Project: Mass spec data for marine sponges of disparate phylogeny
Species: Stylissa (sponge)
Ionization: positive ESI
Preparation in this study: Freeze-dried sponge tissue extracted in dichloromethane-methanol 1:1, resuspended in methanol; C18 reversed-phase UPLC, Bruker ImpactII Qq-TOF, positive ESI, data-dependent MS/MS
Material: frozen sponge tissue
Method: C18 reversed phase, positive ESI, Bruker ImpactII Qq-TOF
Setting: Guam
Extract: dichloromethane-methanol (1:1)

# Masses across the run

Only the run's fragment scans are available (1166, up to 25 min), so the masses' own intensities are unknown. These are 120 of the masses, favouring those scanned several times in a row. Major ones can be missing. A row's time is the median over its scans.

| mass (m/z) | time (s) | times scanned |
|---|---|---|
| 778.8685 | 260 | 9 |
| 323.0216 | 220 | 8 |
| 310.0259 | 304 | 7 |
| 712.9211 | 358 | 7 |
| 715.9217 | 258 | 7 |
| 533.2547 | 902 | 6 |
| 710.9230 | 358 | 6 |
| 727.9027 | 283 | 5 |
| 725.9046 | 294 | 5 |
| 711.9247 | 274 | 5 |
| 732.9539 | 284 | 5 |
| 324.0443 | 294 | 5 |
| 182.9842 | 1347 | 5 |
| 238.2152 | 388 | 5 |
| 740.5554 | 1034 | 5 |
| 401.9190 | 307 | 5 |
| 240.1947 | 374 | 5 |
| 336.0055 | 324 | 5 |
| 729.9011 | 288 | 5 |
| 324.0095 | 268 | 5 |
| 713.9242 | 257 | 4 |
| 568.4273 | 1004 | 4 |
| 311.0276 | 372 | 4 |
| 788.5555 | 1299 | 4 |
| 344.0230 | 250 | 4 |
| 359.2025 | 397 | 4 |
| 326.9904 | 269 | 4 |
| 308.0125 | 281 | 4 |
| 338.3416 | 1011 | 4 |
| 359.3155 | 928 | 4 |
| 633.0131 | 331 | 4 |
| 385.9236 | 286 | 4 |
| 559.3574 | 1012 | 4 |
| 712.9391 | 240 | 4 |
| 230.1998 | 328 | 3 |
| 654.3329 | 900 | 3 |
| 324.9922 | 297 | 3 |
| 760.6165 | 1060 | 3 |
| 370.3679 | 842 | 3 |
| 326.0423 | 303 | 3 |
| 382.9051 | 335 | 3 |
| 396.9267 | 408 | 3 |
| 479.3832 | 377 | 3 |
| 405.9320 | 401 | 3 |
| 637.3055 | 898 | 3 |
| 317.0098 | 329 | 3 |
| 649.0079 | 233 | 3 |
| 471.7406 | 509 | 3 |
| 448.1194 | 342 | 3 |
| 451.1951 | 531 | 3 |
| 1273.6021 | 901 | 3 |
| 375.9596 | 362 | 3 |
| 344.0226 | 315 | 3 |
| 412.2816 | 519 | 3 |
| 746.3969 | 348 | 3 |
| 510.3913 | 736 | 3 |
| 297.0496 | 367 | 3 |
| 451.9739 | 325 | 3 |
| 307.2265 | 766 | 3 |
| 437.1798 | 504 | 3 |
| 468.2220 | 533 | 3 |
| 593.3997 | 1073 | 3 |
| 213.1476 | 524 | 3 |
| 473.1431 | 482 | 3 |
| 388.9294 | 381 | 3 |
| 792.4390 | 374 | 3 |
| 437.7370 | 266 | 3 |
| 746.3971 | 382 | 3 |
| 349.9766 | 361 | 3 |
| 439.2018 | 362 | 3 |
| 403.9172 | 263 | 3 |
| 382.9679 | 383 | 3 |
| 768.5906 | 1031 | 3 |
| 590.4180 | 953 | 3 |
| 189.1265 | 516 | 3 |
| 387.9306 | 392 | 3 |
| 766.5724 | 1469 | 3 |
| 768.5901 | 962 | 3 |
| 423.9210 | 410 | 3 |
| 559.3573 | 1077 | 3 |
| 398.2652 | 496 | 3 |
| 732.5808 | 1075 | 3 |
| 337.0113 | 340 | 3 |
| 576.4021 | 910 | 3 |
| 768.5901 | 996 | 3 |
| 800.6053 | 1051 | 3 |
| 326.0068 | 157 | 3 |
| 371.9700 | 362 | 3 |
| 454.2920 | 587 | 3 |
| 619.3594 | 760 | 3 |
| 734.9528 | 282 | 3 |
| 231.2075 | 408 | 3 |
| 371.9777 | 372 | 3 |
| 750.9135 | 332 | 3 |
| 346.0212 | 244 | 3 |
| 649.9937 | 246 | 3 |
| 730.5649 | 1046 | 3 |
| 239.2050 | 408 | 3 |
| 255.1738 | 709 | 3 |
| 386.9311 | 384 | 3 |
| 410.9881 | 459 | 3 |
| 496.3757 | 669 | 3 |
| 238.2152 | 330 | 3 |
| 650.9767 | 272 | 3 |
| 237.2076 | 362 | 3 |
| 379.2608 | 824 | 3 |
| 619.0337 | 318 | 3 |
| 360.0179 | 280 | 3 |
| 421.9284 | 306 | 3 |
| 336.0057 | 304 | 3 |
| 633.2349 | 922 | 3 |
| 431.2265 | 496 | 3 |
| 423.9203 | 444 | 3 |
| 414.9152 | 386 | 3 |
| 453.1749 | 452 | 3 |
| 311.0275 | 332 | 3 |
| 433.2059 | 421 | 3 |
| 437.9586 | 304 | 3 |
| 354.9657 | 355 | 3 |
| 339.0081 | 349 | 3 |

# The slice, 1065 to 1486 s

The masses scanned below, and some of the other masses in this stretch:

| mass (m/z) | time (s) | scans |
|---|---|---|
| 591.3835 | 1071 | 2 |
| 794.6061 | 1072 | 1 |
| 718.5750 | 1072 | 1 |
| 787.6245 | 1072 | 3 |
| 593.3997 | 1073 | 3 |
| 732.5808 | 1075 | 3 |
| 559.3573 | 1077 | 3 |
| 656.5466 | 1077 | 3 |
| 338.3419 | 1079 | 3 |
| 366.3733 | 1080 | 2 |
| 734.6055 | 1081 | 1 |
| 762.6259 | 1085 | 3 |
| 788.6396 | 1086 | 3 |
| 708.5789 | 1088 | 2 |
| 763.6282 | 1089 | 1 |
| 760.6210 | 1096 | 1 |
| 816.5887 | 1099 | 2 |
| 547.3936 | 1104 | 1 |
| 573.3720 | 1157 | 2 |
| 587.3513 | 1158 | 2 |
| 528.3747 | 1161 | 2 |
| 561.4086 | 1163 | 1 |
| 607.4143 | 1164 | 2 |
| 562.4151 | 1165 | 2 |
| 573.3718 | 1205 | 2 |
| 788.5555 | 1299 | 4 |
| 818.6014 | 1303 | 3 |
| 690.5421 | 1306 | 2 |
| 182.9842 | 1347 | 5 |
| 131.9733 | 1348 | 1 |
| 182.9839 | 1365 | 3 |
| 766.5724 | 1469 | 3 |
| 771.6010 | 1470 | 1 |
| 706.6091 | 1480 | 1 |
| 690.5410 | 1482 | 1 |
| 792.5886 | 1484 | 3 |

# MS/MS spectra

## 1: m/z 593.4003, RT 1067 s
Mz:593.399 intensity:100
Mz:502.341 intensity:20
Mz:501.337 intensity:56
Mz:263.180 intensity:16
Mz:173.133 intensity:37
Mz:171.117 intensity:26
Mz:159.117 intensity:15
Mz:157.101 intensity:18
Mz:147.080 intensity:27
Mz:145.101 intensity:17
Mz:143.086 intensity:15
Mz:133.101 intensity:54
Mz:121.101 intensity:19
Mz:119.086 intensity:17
Low-mass fragments fit 173.133 C13H17+, 171.117 C13H15+, 159.117 C12H15+, 157.101 C12H13+, 145.101 C11H13+, 143.086 C11H11+, 133.101 C10H13+, 121.101 C9H13+, 119.086 C9H11+. Formula candidates: C29H57N2O10+ 0.19; C41H53O3+ 0.09. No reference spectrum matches. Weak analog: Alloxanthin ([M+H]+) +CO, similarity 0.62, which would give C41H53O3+.

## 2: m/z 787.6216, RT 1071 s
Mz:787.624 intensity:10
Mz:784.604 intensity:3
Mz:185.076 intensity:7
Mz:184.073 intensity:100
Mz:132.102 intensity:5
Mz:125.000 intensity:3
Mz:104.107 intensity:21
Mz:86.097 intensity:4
Low-mass fragments fit 132.102 C6H14NO2+, 104.107 C5H14NO+. Possible markers: 104.107 (choline). No formula scored well. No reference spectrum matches.

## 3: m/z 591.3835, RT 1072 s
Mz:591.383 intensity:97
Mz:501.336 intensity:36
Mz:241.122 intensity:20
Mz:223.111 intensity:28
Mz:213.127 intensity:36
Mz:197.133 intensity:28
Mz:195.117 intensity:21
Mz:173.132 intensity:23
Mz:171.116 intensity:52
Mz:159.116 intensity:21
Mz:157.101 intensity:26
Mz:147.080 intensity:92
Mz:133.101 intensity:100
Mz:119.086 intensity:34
Formula candidates: C41H51O3+ 0.63. If right, neutral C41H50O3, [M+H]+. Assuming C41H51O3+: assigned product ions: 501.336 C34H45O3+, 241.122 C16H17O2+, 223.111 C16H15O+, 213.127 C15H17O+, 197.133 C15H17+, 195.117 C15H15+, 173.132 C13H17+, 171.116 C13H15+, 159.116 C12H15+, 157.101 C12H13+, 147.080 C10H11O+, 133.101 C10H13+, 119.086 C9H11+. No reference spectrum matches.

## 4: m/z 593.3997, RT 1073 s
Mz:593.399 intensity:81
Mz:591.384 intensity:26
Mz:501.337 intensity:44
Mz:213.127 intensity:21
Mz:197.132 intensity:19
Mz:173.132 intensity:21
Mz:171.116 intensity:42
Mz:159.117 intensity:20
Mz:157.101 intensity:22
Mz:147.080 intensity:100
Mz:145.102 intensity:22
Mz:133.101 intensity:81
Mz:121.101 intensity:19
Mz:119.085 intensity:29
Low-mass fragments fit 173.132 C13H17+, 171.116 C13H15+, 159.117 C12H15+, 157.101 C12H13+, 145.102 C11H13+, 133.101 C10H13+, 121.101 C9H13+, 119.085 C9H11+. Formula candidates: C41H53O3+ 0.33; C29H57N2O10+ 0.14. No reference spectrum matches. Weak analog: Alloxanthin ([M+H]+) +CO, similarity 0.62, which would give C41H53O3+.

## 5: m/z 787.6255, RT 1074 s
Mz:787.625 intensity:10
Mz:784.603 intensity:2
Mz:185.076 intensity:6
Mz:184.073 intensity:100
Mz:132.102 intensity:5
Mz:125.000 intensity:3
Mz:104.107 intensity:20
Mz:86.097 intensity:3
Low-mass fragments fit 132.102 C6H14NO2+, 104.107 C5H14NO+. Possible markers: 104.107 (choline). No formula scored well. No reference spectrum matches.

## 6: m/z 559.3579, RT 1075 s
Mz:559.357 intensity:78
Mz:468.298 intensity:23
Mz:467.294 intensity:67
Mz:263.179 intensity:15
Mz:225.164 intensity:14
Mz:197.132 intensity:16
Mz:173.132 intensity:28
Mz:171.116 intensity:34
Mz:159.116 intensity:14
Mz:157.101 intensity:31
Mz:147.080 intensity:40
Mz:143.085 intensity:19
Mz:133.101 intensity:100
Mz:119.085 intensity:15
Best ion formula, uncertain: C40H47O2+.
Annotated peaks:
- 119.085: C9H11+
- 133.101: C10H13+
- 143.085: C11H11+
- 147.080: C10H11O+
- 157.101: C12H13+
- 159.116: C12H15+
- 171.116: C13H15+
- 173.132: C13H17+
- 197.132: C15H17+
- 225.164: C17H21+
- 263.179: C20H23+
- 467.294: C33H39O2+ (loss of C7H8)
- 559.357: C40H47O2+ (precursor)

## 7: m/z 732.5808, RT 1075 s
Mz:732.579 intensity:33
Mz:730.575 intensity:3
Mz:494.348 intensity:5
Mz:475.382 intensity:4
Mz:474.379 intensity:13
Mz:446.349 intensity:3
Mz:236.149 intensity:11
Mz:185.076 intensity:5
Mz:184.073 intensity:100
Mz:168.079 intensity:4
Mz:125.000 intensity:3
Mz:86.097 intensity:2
Level 3: DGTS 34:4 | C44H77NO7 | [M+H]+. Only the total of carbons and double bonds is known.
Annotated peaks:
- 236.149: C10H22NO5+
- 474.379: C26H52NO6+
- 494.348: C28H48NO6+

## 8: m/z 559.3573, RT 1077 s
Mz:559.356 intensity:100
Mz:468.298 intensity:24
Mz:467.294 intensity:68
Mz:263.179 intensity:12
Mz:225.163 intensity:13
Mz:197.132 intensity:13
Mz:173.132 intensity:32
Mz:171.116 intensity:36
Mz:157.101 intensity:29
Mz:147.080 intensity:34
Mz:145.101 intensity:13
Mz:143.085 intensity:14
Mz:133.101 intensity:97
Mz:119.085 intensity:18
Best ion formula, uncertain: C40H47O2+.
Annotated peaks:
- 119.085: C9H11+
- 133.101: C10H13+
- 143.085: C11H11+
- 145.101: C11H13+
- 147.080: C10H11O+
- 157.101: C12H13+
- 171.116: C13H15+
- 173.132: C13H17+
- 197.132: C15H17+
- 225.163: C17H21+
- 263.179: C20H23+
- 467.294: C33H39O2+ (loss of C7H8)
- 559.356: C40H47O2+ (precursor)

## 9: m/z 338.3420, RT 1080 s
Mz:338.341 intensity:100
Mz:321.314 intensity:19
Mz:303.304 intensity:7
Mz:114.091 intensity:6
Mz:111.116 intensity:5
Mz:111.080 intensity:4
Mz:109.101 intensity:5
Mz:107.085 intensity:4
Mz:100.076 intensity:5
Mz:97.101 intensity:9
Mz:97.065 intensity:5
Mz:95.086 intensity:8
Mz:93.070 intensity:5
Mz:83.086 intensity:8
Ion C22H44NO+, likely [M+H]+ of C22H43NO; structure open.
Annotated peaks:
- 83.086: C6H11+
- 93.070: C7H9+
- 95.086: C7H11+
- 97.065: C6H9O+
- 97.101: C7H13+
- 100.076: C5H10NO+
- 107.085: C8H11+
- 109.101: C8H13+
- 111.080: C7H11O+
- 111.116: C8H15+
- 114.091: C6H12NO+
- 303.304: C22H39+ (loss of H2O + NH3)
- 321.314: C22H41O+ (loss of NH3)
- 338.341: C22H44NO+ (precursor)

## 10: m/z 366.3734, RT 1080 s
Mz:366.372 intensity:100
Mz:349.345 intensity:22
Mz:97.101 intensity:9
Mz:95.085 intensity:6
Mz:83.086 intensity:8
Ion formula C24H48NO+; adduct and structure open.
Annotated peaks:
- 83.086: C6H11+
- 95.085: C7H11+
- 97.101: C7H13+
- 349.345: C24H45O+ (loss of NH3)
- 366.372: C24H48NO+ (precursor)

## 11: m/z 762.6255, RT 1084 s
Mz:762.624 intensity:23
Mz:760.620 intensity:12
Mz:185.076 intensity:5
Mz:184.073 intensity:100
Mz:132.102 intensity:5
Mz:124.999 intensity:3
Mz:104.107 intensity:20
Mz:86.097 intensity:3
A weak lead: PC O-35:1, C43H86NO7P, [M+H]+. What was isolated is the M+2 isotope of that ion.

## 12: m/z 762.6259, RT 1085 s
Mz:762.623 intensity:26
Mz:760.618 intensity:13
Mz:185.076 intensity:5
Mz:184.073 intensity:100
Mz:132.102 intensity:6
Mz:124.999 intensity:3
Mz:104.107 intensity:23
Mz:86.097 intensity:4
A weak lead: PC O-35:1, C43H86NO7P, [M+H]+. What was isolated is the M+2 isotope of that ion.

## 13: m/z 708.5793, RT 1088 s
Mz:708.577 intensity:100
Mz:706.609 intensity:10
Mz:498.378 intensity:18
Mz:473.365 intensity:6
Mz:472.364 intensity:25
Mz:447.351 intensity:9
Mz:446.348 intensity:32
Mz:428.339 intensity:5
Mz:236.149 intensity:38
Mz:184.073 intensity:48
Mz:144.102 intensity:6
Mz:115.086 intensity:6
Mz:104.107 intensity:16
Lipid: DGTS 32:2 (C42H77NO7, [M+H]+). Only the total of carbons and double bonds is known.
Annotated peaks:
- 144.102: C7H14NO2+
- 236.149: C10H22NO5+
- 446.348: C24H48NO6+
- 472.364: C26H50NO6+
- 498.378: C28H52NO6+
- 708.577: C42H78NO7+ (precursor)

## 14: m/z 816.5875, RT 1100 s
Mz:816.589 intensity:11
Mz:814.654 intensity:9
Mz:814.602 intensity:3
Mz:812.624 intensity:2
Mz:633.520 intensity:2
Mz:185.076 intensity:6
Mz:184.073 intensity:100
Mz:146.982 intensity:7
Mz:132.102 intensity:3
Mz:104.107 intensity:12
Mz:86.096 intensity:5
Best ion formula, uncertain: C46H84NNaO7P+. Likely class: Glycerophospholipids.
Annotated peaks:
- 86.096: C5H12N+
- 104.107: C5H14NO+
- 146.982: C2H5NaO4P+
- 816.589: C46H84NNaO7P+ (precursor)

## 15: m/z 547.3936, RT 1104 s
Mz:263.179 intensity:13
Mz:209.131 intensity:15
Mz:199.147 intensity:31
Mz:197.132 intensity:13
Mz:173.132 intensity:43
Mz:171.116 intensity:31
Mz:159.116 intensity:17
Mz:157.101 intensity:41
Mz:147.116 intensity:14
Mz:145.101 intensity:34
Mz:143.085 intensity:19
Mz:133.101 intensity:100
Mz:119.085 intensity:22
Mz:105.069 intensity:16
Best ion formula, uncertain: C40H51O+. Likely class: Prenol lipids.
Annotated peaks:
- 105.069: C8H9+
- 119.085: C9H11+
- 133.101: C10H13+
- 143.085: C11H11+
- 145.101: C11H13+
- 147.116: C11H15+
- 157.101: C12H13+
- 159.116: C12H15+
- 171.116: C13H15+
- 173.132: C13H17+
- 197.132: C15H17+
- 199.147: C15H19+
- 209.131: C16H17+
- 263.179: C20H23+

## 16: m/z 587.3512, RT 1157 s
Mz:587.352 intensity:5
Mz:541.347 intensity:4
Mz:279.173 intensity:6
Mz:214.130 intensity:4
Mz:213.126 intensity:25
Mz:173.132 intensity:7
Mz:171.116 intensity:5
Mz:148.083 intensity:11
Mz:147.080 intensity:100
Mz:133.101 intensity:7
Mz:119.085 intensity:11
Low-mass fragments fit 173.132 C13H17+, 133.101 C10H13+, 119.085 C9H11+. No formula scored well. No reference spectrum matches.

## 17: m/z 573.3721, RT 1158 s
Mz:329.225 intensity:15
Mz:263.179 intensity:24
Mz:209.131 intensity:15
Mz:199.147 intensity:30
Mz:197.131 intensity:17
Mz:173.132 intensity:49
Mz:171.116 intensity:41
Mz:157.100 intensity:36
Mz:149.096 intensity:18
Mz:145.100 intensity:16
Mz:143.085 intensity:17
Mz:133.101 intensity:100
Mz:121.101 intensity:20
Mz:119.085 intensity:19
Best ion formula, uncertain: C41H49O2+.
Annotated peaks:
- 119.085: C9H11+
- 121.101: C9H13+
- 133.101: C10H13+
- 143.085: C11H11+
- 145.100: C11H13+
- 149.096: C10H13O+
- 157.100: C12H13+
- 171.116: C13H15+
- 173.132: C13H17+
- 197.131: C15H17+
- 199.147: C15H19+
- 209.131: C16H17+
- 263.179: C20H23+
- 329.225: C25H29+

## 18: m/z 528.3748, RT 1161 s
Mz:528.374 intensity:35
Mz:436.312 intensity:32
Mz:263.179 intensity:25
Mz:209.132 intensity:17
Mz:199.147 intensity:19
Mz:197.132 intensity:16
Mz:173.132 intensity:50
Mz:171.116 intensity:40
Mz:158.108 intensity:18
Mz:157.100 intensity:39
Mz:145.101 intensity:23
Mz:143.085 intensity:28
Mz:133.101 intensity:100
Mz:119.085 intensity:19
Low-mass fragments fit 173.132 C13H17+, 171.116 C13H15+, 157.100 C12H13+, 145.101 C11H13+, 143.085 C11H11+, 133.101 C10H13+, 119.085 C9H11+. No formula scored well. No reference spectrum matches.

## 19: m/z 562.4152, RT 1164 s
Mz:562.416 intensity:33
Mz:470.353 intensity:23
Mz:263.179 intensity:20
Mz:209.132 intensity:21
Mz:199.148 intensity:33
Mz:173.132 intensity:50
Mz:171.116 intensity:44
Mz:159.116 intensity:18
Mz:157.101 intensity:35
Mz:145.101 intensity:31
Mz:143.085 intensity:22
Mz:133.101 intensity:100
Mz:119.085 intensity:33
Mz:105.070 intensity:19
Best ion formula, uncertain: C41H53O+. What was isolated is the M+1 isotope of that ion.

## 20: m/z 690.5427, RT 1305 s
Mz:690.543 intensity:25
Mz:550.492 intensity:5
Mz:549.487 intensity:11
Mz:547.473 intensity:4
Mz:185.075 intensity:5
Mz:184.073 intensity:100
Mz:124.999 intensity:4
Lipid: PC O-30:1 (C38H76NO7P, [M+H]+). Only the total of carbons and double bonds is known.
Annotated peaks:
- 124.999: C2H6O4P+
- 184.073: C5H15NO4P+
- 549.487: C35H65O4+
- 690.543: C38H77NO7P+ (precursor)

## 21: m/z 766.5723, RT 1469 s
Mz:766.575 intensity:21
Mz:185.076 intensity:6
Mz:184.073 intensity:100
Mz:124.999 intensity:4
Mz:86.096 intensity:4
[M+H]+ of PC O-36:5, C44H80NO7P (rule-based lipid annotation). Only the total of carbons and double bonds is known.
Annotated peaks:
- 184.073: C5H15NO4P+
- 766.575: C44H81NO7P+ (precursor)

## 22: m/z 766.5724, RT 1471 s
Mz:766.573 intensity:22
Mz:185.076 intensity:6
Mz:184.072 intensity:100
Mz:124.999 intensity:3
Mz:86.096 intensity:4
ether phosphatidylcholine; PC O-36:5; C44H80NO7P; [M+H]+.
Annotated peaks:
- 184.072: C5H15NO4P+
- 766.573: C44H81NO7P+ (precursor)

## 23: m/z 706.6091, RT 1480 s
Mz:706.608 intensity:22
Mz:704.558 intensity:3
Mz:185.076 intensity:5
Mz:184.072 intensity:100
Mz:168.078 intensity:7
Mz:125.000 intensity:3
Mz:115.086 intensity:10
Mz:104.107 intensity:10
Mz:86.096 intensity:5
A weak lead: PC O-32:0, C40H84NO6P, [M+H]+.
Annotated peaks:
- 86.096: C5H12N+
- 104.107: C5H14NO+
- 168.078: C5H15NO3P+
- 184.072: C5H15NO4P+
- 706.608: C40H85NO6P+ (precursor)

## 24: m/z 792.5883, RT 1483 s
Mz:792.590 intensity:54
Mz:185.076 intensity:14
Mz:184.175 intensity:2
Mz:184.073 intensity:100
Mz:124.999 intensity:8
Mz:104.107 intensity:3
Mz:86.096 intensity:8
[M+H]+ of PC O-38:6, C46H82NO7P (rule-based lipid annotation). Only the total of carbons and double bonds is known.
Annotated peaks:
- 86.096: C5H12N+
- 124.999: C2H6O4P+
- 184.073: C5H15NO4P+
- 792.590: C46H83NO7P+ (precursor)

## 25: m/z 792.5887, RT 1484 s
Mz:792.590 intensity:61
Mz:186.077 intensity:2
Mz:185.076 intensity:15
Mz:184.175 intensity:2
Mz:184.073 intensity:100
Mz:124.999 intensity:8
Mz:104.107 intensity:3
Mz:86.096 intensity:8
[M+H]+ of PC O-38:6, C46H82NO7P (rule-based lipid annotation). Sum composition; the individual chains are not resolved.
Annotated peaks:
- 86.096: C5H12N+
- 124.999: C2H6O4P+
- 184.073: C5H15NO4P+
- 792.590: C46H83NO7P+ (precursor)

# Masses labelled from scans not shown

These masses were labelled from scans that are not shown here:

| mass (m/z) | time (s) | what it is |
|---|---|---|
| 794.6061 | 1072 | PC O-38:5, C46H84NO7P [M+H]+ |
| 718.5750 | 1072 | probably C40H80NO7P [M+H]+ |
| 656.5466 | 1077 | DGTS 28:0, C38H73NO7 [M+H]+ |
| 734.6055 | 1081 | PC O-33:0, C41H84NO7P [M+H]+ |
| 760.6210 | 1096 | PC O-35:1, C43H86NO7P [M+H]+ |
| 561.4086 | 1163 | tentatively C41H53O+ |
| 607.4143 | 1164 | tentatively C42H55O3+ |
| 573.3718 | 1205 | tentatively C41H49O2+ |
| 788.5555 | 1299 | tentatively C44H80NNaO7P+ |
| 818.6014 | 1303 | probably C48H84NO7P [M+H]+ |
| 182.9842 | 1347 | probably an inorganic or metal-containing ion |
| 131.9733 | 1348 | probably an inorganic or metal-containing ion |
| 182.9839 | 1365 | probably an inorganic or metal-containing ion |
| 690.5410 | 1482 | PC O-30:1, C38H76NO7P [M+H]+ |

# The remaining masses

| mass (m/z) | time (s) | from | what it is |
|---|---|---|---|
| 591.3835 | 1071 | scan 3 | no label |
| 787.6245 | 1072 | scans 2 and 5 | no label |
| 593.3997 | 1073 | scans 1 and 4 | no label |
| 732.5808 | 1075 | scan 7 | DGTS 34:4, C44H77NO7 [M+H]+ |
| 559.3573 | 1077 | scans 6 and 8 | tentatively C40H47O2+ |
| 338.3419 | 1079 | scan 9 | probably C22H43NO [M+H]+ |
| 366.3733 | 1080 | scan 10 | C24H48NO+ |
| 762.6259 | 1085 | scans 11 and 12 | perhaps an isotope peak of C43H87NO7P+ |
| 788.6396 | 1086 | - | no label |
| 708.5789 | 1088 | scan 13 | DGTS 32:2, C42H77NO7 [M+H]+ |
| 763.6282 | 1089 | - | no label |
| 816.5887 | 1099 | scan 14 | tentatively C46H84NNaO7P+ |
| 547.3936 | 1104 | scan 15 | tentatively C40H51O+ |
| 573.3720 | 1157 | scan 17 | tentatively C41H49O2+ |
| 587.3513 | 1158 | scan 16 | no label |
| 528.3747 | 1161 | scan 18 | no label |
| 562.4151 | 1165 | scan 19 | perhaps an isotope peak of C41H53O+ |
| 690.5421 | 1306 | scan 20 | PC O-30:1, C38H76NO7P [M+H]+ |
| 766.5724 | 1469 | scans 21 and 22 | PC O-36:5, C44H80NO7P [M+H]+ |
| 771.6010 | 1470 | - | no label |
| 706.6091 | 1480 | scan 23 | tentatively PC O-32:0, C40H84NO6P [M+H]+ |
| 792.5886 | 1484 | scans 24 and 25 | PC O-38:6, C46H82NO7P [M+H]+ |